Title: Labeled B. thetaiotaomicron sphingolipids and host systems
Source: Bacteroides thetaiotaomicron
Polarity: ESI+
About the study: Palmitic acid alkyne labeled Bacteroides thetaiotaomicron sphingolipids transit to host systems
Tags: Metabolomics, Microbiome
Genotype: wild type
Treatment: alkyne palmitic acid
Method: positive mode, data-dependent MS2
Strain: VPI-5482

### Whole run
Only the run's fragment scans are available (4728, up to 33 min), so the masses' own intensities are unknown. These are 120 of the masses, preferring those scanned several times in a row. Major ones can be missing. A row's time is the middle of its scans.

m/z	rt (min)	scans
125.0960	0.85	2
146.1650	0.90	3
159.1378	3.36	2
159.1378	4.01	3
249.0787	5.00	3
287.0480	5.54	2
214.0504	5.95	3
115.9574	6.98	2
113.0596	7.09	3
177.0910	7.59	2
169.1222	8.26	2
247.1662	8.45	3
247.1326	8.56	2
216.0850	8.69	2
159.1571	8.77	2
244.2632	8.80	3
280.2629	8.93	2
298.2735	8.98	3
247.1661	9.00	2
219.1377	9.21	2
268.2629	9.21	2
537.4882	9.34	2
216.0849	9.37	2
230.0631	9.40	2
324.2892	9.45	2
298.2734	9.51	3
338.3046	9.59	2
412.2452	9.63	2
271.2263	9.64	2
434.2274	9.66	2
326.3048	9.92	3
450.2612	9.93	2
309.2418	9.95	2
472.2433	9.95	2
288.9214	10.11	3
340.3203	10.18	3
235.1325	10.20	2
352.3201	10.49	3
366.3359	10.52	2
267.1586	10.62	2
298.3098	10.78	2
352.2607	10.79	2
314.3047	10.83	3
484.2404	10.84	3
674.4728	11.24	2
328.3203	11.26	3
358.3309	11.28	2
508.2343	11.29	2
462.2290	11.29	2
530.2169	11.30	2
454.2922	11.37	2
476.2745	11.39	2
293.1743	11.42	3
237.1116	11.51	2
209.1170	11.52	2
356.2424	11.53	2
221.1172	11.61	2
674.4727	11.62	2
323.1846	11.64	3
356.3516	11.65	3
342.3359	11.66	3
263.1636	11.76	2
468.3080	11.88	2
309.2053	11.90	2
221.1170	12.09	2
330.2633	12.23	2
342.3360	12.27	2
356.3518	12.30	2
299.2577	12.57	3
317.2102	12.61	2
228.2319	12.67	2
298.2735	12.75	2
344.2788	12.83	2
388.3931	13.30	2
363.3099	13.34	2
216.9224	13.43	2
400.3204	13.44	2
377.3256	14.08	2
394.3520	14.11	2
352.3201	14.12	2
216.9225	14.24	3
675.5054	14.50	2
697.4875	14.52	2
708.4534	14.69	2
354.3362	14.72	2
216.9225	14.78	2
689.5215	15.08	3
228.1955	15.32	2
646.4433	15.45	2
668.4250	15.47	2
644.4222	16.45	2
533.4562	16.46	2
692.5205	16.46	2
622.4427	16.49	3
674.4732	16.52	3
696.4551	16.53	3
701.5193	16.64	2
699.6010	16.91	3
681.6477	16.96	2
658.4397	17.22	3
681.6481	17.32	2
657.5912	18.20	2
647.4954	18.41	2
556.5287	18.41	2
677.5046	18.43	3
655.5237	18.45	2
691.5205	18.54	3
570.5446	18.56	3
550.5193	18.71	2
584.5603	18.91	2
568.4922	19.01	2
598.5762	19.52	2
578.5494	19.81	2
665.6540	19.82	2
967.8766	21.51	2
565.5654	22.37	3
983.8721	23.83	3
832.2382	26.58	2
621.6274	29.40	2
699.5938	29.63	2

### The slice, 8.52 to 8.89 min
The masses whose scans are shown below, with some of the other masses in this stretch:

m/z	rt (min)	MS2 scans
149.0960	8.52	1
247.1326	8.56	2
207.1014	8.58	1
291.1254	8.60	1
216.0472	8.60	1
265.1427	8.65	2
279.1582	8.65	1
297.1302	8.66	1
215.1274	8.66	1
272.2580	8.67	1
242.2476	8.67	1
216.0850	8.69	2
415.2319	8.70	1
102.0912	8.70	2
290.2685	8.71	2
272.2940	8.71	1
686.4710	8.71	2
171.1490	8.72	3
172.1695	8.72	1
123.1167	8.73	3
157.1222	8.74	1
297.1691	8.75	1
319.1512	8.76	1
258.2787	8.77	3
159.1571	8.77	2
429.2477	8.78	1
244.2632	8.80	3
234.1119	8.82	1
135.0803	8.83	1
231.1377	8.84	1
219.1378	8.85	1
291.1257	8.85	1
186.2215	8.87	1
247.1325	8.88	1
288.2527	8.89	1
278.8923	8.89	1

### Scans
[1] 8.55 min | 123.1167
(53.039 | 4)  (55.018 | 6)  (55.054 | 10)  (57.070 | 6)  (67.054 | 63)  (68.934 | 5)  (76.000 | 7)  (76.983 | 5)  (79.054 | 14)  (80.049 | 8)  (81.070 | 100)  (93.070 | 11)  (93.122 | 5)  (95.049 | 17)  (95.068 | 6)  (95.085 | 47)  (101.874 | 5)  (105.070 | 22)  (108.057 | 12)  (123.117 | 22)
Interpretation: Ion formula C9H15+; adduct and structure open. Confidence 1.00.
Fragment ions: 53.039 = C4H5+ (C5H10 lost); 55.054 = C4H7+ (C5H8 lost); 57.070 = C4H9+ (C5H6 lost); 67.054 = C5H7+ (C4H8 lost); 79.054 = C6H7+ (C3H8 lost); 81.070 = C6H9+ (C3H6 lost); 93.070 = C7H9+ (C2H6 lost); 95.085 = C7H11+ (C2H4 lost); 123.117 = C9H15+ (precursor)

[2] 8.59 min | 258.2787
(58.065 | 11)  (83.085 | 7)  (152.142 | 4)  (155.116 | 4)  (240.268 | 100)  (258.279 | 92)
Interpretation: Likely formula C16H35NO ([M+H]+, ion C16H36NO+). Confidence 0.95.
Fragment ions: 58.065 = C3H8N+; 83.085 = C6H11+; 240.268 = C16H34N+ (H2O lost); 258.279 = C16H36NO+ (precursor)
Ranked candidates for C16H35NO [M+H]+: 1-aminohexadecan-2-ol, CCCCCCCCCCCCCCC(O)CN, p=22%; CCCCCCCCCCCCC(O)CCCN (in silico), p=3%; none of these, p=75%

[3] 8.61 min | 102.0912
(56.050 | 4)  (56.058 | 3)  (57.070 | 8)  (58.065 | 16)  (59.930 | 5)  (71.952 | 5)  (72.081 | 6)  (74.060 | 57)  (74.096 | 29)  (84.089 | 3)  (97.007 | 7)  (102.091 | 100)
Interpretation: Ion formula C5H12NO+; adduct and structure open. Confidence 1.00. Likely class: Carboxylic acids and derivatives.
Fragment ions: 56.050 = C3H6N+ (C2H6O lost); 57.070 = C4H9+ (CH3NO lost); 58.065 = C3H8N+ (C2H4O lost); 72.081 = C4H10N+ (CH2O lost); 74.060 = C3H8NO+ (C2H4 lost); 74.096 = C4H12N+ (CO lost); 102.091 = C5H12NO+ (precursor)

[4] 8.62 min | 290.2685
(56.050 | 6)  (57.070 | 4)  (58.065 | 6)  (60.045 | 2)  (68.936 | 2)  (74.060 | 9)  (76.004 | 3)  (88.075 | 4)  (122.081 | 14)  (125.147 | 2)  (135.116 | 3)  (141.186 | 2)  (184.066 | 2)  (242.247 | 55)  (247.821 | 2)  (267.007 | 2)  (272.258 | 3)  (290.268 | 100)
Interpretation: Likely formula C16H35NO3 ([M+H]+, ion C16H36NO3+). Confidence 0.87.
Fragment ions: 56.050 = C3H6N+; 57.070 = C4H9+; 58.065 = C3H8N+; 60.045 = C2H6NO+; 74.060 = C3H8NO+; 88.075 = C4H10NO+; 122.081 = C4H12NO3+; 135.116 = C10H15+; 242.247 = C15H32NO+ (CH4O2 lost); 272.258 = C16H34NO2+ (H2O lost); 290.268 = C16H36NO3+ (precursor)
Ranked candidates for C16H35NO3 [M+H]+: N,N-bis(2-hydroxyethyl)dodecan-1-amine oxide, CCCCCCCCCCCC[N+]([O-])(CCO)CCO, p=49%; none of these, p=51%

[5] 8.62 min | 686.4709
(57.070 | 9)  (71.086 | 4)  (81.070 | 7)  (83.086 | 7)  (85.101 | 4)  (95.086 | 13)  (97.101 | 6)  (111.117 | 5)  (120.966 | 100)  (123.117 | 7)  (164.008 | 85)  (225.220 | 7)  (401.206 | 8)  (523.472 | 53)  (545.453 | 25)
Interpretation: Ion formula C35H70NNaO8P+; adduct and structure open. Confidence 0.97. Likely class: Glycerophospholipids.
Fragment ions: 57.070 = C4H9+; 71.086 = C5H11+; 81.070 = C6H9+; 83.086 = C6H11+; 85.101 = C6H13+; 95.086 = C7H11+; 97.101 = C7H13+; 111.117 = C8H15+; 123.117 = C9H15+; 164.008 = C2H8NNaO4P+; 225.220 = C15H29O+; 401.206 = C18H35NaO6P+; 523.472 = C33H63O4+; 545.453 = C33H62NaO4+

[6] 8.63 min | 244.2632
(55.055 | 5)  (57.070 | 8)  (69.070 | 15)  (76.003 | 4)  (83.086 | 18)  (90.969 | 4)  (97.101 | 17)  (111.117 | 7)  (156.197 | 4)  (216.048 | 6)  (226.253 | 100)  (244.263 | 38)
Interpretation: Tentatively the lipid SPB 15:0;O (C15H33NO, [M+H]+). Confidence 0.57.
Fragment ions: 55.055 = C4H7+; 57.070 = C4H9+; 69.070 = C5H9+; 83.086 = C6H11+; 97.101 = C7H13+; 111.117 = C8H15+; 226.253 = C15H32N+ (H2O lost); 244.263 = C15H34NO+ (precursor)

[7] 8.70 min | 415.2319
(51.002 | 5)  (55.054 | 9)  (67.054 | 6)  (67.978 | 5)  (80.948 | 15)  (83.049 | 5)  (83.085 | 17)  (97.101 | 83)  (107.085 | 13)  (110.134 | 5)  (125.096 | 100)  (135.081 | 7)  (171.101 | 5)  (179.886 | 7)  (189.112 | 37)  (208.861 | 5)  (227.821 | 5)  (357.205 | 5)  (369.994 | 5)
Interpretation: Candidate ion formulas, none certain: C21H35O8+ 0.74. Top candidate: [M+H]+ of C21H34O8. Under C21H35O8+: assigned product ions: 189.112 C9H17O4+, 171.101 C9H15O3+, 135.081 C9H11O+, 125.096 C8H13O+, 107.085 C8H11+, 97.101 C7H13+, 83.085 C6H11+, 83.049 C5H7O+, 67.054 C5H7+, 55.054 C4H7+.

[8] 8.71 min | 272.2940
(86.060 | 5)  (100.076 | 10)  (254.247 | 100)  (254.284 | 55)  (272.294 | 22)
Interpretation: Precursor loses H2O to 254.284.

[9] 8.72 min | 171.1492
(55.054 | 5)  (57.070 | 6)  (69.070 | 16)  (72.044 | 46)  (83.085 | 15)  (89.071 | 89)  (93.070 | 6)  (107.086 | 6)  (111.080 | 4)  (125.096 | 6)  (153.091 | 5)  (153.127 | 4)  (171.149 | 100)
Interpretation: [M+H]+ of C9H18N2O; a weak lead is 3-Cyclohexyl-1,1-dimethylurea, CN(C)C(=O)NC1CCCCC1 or something close to it. Confidence 0.56.
Fragment ions: 55.054 = C4H7+; 57.070 = C4H9+; 69.070 = C5H9+; 72.044 = C3H6NO+ (C6H13N lost); 83.085 = C6H11+ (C3H8N2O lost); 89.071 = C3H9N2O+ (C6H10 lost); 93.070 = C7H9+; 107.086 = C8H11+; 111.080 = C7H11O+ (C2H8N2 lost); 125.096 = C8H13O+ (CH6N2 lost); 171.149 = C9H19N2O+ (precursor)
Ranked candidates for C9H18N2O [M+H]+: 3-Cyclohexyl-1,1-dimethylurea, CN(C)C(=O)NC1CCCCC1, p=30%; none of these, p=70%

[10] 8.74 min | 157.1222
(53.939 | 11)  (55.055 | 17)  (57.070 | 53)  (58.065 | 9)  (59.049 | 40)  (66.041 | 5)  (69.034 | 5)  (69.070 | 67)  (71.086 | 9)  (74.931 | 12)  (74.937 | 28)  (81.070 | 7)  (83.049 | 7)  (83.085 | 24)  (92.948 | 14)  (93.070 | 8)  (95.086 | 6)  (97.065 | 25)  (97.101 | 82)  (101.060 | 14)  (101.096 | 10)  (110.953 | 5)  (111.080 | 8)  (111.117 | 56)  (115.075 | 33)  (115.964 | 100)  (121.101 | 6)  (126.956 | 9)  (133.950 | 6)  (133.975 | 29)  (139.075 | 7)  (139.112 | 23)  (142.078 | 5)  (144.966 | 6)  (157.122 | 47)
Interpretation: Likely formula C9H16O2 ([M+H]+, ion C9H17O2+). Confidence 0.94.
Fragment ions: 55.055 = C4H7+; 57.070 = C4H9+; 59.049 = C3H7O+ (C6H10O lost); 69.034 = C4H5O+ (C5H12O lost); 69.070 = C5H9+ (C4H8O2 lost); 71.086 = C5H11+ (C4H6O2 lost); 81.070 = C6H9+ (C3H8O2 lost); 83.049 = C5H7O+ (C4H10O lost); 83.085 = C6H11+ (C3H6O2 lost); 93.070 = C7H9+; 95.086 = C7H11+ (C2H6O2 lost); 97.065 = C6H9O+ (C3H8O lost); 97.101 = C7H13+ (C2H4O2 lost); 101.060 = C5H9O2+ (C4H8 lost); 101.096 = C6H13O+ (C3H4O lost); 111.080 = C7H11O+ (C2H6O lost); 111.117 = C8H15+ (CH2O2 lost); 115.075 = C6H11O2+ (C3H6 lost); 121.101 = C9H13+ (2 H2O lost); 139.112 = C9H15O+ (H2O lost); 157.122 = C9H17O2+ (precursor)

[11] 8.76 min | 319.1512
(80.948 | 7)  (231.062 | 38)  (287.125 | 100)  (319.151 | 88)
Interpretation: Ion formula probably C16H24NaO5+. Confidence 0.54.
Fragment ions: 231.062 = C11H12NaO4+ (C5H12O lost); 287.125 = C15H20NaO4+ (CH4O lost); 319.151 = C16H24NaO5+ (precursor)

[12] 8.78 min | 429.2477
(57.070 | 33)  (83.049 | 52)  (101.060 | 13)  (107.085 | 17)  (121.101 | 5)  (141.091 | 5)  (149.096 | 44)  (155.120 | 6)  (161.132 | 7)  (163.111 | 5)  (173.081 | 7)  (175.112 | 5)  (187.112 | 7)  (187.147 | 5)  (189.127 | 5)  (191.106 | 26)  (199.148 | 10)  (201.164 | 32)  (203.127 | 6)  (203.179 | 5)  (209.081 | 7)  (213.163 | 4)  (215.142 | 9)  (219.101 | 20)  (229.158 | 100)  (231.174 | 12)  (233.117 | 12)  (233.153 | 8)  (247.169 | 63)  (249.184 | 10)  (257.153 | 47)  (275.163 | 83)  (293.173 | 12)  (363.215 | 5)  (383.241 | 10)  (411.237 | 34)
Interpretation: Likely formula C22H36O8 ([M+H]+, ion C22H37O8+). Confidence 0.89.
Fragment ions: 57.070 = C4H9+; 83.049 = C5H7O+; 101.060 = C5H9O2+; 107.085 = C8H11+; 121.101 = C9H13+; 141.091 = C8H13O2+; 149.096 = C10H13O+; 161.132 = C12H17+; 163.111 = C11H15O+; 173.081 = C8H13O4+; 175.112 = C12H15O+; 187.112 = C13H15O+; 187.147 = C14H19+; 189.127 = C13H17O+; 191.106 = C12H15O2+; 199.148 = C15H19+; 201.164 = C15H21+; 203.127 = C10H19O4+; 203.179 = C15H23+; 209.081 = C11H13O4+; 213.163 = C16H21+; 215.142 = C15H19O+; 219.101 = C13H15O3+; 229.158 = C16H21O+; 231.174 = C16H23O+; 233.117 = C14H17O3+; 233.153 = C15H21O2+; 247.169 = C16H23O2+; 249.184 = C16H25O2+; 411.237 = C22H35O7+ (H2O lost)

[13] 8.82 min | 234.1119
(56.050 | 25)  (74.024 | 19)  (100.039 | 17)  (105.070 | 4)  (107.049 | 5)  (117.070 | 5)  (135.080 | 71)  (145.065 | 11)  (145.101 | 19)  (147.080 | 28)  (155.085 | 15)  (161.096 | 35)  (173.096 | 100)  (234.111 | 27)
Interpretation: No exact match. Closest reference: Metaxalone, Cc1cc(C)cc(OCC2CNC(=O)O2)c1 ([M+H]+ 222.1125), shifted by +12.0000 (+C). 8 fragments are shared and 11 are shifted. So [M+H]+ of C13H15NO3. The formula is firmer than the structure.
Fragment ions: 56.050 = C3H6N+; 74.024 = C2H4NO2+; 100.039 = C4H6NO2+; 105.070 = C8H9+; 107.049 = C7H7O+; 117.070 = C9H9+; 135.080 = C9H11O+ (C4H5NO2 lost); 145.065 = C10H9O+ (C3H7NO2 lost); 145.101 = C11H13+ (C2H3NO3 lost); 147.080 = C10H11O+ (C3H5NO2 lost); 155.085 = C12H11+ (CH5NO3 lost); 161.096 = C11H13O+ (C2H3NO2 lost); 173.096 = C12H13O+ (CH3NO2 lost); 234.111 = C13H16NO3+ (precursor)

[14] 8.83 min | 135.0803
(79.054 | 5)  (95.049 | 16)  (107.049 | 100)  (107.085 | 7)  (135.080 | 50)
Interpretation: Ion formula C9H11O+; adduct and structure open. Confidence 1.00.
Fragment ions: 79.054 = C6H7+ (C3H4O lost); 95.049 = C6H7O+ (C3H4 lost); 107.049 = C7H7O+ (C2H4 lost); 107.085 = C8H11+ (CO lost); 135.080 = C9H11O+ (precursor)

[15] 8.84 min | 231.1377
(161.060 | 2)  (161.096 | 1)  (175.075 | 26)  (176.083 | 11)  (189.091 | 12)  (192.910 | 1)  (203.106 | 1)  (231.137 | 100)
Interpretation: Ion formula C15H19O2+; adduct and structure open. Confidence 1.00.
Fragment ions: 161.060 = C10H9O2+ (C5H10 lost); 161.096 = C11H13O+ (C4H6O lost); 175.075 = C11H11O2+ (C4H8 lost); 176.083 = C11H12O2+•; 189.091 = C12H13O2+ (C3H6 lost); 203.106 = C13H15O2+ (C2H4 lost); 231.137 = C15H19O2+ (precursor)

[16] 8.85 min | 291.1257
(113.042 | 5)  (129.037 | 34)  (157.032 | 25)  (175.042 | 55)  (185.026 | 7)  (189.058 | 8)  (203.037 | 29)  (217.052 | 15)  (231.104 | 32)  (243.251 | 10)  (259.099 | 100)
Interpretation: Candidate ion formulas, none certain: C13H23O5S+ 0.64. Top candidate: [M+H]+ of C13H22O5S. Under C13H23O5S+: assigned product ions: 259.099 C12H19O4S+, 231.104 C11H19O3S+, 217.052 C9H13O4S+, 203.037 C8H11O4S+, 189.058 C8H13O3S+, 175.042 C7H11O3S+, 157.032 C7H9O2S+, 129.037 C6H9OS+, 113.042 C6H9S+. Precursor loses CH4O to 259.099, C2H4O2 to 231.104.

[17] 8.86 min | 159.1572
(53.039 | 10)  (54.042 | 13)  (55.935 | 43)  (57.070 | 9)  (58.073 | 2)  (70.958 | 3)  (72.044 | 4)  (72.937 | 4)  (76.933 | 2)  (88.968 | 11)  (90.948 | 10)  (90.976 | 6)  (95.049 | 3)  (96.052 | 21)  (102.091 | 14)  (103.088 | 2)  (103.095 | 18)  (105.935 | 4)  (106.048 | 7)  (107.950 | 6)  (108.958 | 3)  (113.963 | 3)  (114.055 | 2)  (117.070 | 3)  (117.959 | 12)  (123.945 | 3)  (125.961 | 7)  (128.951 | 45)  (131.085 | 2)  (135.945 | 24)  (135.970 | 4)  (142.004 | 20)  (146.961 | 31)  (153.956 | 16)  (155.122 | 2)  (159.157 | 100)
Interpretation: Ion formula probably C9H20NO+. The selected precursor is its M+1 isotope peak.

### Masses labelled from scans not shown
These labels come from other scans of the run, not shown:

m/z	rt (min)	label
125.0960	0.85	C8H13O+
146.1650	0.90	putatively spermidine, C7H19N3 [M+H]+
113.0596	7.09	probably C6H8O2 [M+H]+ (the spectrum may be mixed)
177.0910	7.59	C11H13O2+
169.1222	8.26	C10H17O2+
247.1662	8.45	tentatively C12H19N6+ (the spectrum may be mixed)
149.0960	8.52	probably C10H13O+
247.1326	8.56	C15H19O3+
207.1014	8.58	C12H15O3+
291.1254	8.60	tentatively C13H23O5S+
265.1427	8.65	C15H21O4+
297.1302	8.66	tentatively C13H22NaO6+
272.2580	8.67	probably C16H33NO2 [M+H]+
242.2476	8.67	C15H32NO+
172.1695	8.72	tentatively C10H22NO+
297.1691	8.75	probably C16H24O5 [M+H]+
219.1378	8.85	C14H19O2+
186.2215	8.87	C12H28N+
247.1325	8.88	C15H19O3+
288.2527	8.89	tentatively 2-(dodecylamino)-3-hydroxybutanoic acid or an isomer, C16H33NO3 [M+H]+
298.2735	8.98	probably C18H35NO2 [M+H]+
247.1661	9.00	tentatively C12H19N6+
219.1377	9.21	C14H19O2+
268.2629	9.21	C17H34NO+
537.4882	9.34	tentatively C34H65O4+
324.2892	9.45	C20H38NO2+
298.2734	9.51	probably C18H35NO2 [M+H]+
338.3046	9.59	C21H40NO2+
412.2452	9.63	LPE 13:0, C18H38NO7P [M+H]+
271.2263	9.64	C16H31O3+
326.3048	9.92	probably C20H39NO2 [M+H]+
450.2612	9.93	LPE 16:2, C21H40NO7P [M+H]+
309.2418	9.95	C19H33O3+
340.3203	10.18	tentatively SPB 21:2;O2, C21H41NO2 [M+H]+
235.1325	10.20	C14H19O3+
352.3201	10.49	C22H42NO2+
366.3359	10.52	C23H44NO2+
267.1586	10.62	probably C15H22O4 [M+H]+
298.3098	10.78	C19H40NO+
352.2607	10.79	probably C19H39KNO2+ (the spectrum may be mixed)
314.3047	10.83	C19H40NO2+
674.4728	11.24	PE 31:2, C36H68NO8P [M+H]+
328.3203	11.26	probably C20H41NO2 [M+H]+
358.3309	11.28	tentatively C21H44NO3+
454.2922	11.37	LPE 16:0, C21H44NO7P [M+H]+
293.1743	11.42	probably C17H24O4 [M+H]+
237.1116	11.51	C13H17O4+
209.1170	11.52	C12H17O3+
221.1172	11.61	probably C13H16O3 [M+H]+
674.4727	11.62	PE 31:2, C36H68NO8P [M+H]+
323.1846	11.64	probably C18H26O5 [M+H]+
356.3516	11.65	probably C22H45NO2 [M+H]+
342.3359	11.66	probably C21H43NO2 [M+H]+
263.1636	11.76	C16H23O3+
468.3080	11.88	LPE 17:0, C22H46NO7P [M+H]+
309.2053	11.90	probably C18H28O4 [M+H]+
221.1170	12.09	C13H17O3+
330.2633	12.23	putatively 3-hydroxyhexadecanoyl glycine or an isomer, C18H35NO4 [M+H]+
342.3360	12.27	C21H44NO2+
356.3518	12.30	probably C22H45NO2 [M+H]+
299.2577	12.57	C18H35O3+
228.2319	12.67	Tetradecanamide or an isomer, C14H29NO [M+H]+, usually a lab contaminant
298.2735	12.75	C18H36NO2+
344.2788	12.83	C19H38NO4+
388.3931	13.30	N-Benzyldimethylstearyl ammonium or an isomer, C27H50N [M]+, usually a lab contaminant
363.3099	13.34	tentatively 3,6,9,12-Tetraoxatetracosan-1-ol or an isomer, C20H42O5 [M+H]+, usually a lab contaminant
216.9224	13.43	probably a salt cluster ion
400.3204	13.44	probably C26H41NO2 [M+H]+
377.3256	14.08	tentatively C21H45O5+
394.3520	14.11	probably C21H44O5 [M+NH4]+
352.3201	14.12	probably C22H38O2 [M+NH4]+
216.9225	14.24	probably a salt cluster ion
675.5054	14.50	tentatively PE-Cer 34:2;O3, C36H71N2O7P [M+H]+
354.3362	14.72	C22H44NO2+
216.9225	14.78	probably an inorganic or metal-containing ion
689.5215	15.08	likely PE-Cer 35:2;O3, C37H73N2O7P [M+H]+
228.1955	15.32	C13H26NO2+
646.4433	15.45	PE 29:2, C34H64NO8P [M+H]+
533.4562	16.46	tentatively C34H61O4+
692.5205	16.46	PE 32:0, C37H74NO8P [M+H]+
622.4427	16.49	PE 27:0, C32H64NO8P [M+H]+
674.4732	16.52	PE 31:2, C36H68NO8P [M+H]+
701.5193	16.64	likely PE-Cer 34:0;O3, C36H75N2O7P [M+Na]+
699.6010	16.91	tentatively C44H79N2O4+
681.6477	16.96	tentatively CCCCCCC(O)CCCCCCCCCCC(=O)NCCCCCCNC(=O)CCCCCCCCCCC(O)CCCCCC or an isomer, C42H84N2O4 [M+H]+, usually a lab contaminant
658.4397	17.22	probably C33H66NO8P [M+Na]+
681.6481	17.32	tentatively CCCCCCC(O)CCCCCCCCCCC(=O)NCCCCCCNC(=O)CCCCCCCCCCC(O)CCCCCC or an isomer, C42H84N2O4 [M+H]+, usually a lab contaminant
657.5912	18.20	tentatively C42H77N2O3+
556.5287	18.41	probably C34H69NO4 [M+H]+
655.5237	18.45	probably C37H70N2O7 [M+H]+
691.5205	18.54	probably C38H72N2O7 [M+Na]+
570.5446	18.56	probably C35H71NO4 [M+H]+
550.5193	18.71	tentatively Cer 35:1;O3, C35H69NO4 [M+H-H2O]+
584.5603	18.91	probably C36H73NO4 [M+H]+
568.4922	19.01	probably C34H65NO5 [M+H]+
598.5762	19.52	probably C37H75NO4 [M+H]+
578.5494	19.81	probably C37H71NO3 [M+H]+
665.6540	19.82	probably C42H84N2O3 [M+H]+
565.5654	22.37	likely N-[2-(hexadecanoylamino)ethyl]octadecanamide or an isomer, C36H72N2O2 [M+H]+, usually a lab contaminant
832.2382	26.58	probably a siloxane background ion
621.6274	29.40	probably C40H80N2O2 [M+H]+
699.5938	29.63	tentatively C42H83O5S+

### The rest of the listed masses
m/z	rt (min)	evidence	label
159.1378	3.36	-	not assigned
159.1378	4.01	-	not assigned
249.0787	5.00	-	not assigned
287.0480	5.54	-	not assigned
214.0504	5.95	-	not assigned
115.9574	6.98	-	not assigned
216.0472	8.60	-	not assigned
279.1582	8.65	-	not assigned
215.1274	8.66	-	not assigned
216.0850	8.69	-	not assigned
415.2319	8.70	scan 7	not assigned
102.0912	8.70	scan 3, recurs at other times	C5H12NO+ (perhaps background, or a peak's tail)
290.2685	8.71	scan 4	probably C16H35NO3 [M+H]+
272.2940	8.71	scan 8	not assigned
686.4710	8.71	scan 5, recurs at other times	C35H70NNaO8P+ (perhaps background, or a peak's tail)
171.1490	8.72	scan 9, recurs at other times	tentatively 3-Cyclohexyl-1,1-dimethylurea or an isomer, C9H18N2O [M+H]+ (perhaps background, or a peak's tail)
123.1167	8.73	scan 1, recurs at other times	C9H15+ (perhaps background, or a peak's tail)
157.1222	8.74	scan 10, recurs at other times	probably C9H16O2 [M+H]+ (perhaps background, or a peak's tail)
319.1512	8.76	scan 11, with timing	probably [M+Na]+ of the molecule that gives 297.1691 (C16H24O5)
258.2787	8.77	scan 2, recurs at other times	probably C16H35NO [M+H]+ (perhaps background, or a peak's tail)
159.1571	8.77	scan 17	perhaps an isotope peak of C9H20NO+
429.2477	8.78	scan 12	probably C22H36O8 [M+H]+
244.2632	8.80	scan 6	tentatively SPB 15:0;O, C15H33NO [M+H]+
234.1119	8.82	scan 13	probably C13H15NO3 [M+H]+
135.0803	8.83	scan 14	C9H11O+
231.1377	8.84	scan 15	C15H19O2+
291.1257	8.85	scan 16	not assigned
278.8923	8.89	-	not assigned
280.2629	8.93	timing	probably [M+H-H2O]+ of the molecule that gives 298.2735 (C18H35NO2)
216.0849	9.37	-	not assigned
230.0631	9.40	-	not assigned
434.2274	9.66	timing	probably [M+Na]+ of the molecule that gives 412.2452 (LPE 13:0)
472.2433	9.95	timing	probably [M+Na]+ of the molecule that gives 450.2612 (LPE 16:2)
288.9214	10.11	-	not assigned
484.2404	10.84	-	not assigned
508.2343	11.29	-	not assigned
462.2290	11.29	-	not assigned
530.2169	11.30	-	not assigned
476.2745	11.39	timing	probably [M+Na]+ of the molecule that gives 454.2922 (LPE 16:0)
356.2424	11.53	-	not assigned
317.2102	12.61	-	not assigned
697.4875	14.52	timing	probably [M+Na]+ of the molecule that gives 675.5054 (tentatively PE-Cer 34:2;O3)
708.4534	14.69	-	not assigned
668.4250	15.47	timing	probably [M+Na]+ of the molecule that gives 646.4433 (PE 29:2)
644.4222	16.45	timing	probably [M+Na]+ of the molecule that gives 622.4427 (PE 27:0)
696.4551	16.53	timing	probably [M+Na]+ of the molecule that gives 674.4732 (PE 31:2)
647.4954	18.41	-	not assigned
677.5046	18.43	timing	probably [M+Na]+ of the molecule that gives 655.5237 (C37H70N2O7)
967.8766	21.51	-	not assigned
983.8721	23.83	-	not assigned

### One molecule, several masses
- At 8.75 min, 2 masses probably come from one molecule, C16H24O5: 297.1691 [M+H]+ and 319.1512 [M+Na]+.
- At 8.98 min, 2 masses probably come from one molecule, C18H35NO2: 298.2735 [M+H]+ and 280.2629 [M+H-H2O]+.
- At 9.63 min, 2 masses probably come from one molecule, LPE 13:0 (C18H38NO7P): 412.2452 [M+H]+ and 434.2274 [M+Na]+.
- At 9.93 min, 2 masses probably come from one molecule, LPE 16:2 (C21H40NO7P): 450.2612 [M+H]+ and 472.2433 [M+Na]+.
- At 11.37 min, 2 masses probably come from one molecule, LPE 16:0 (C21H44NO7P): 454.2922 [M+H]+ and 476.2745 [M+Na]+.
- At 14.50 min, 2 masses probably come from one molecule, tentatively PE-Cer 34:2;O3 (C36H71N2O7P): 675.5054 [M+H]+ and 697.4875 [M+Na]+.
- At 15.45 min, 2 masses probably come from one molecule, PE 29:2 (C34H64NO8P): 646.4433 [M+H]+ and 668.4250 [M+Na]+.
- At 16.49 min, 2 masses probably come from one molecule, PE 27:0 (C32H64NO8P): 622.4427 [M+H]+ and 644.4222 [M+Na]+.
- At 16.52 min, 2 masses probably come from one molecule, PE 31:2 (C36H68NO8P): 674.4732 [M+H]+ and 696.4551 [M+Na]+.
- At 18.45 min, 2 masses probably come from one molecule, C37H70N2O7: 655.5237 [M+H]+ and 677.5046 [M+Na]+.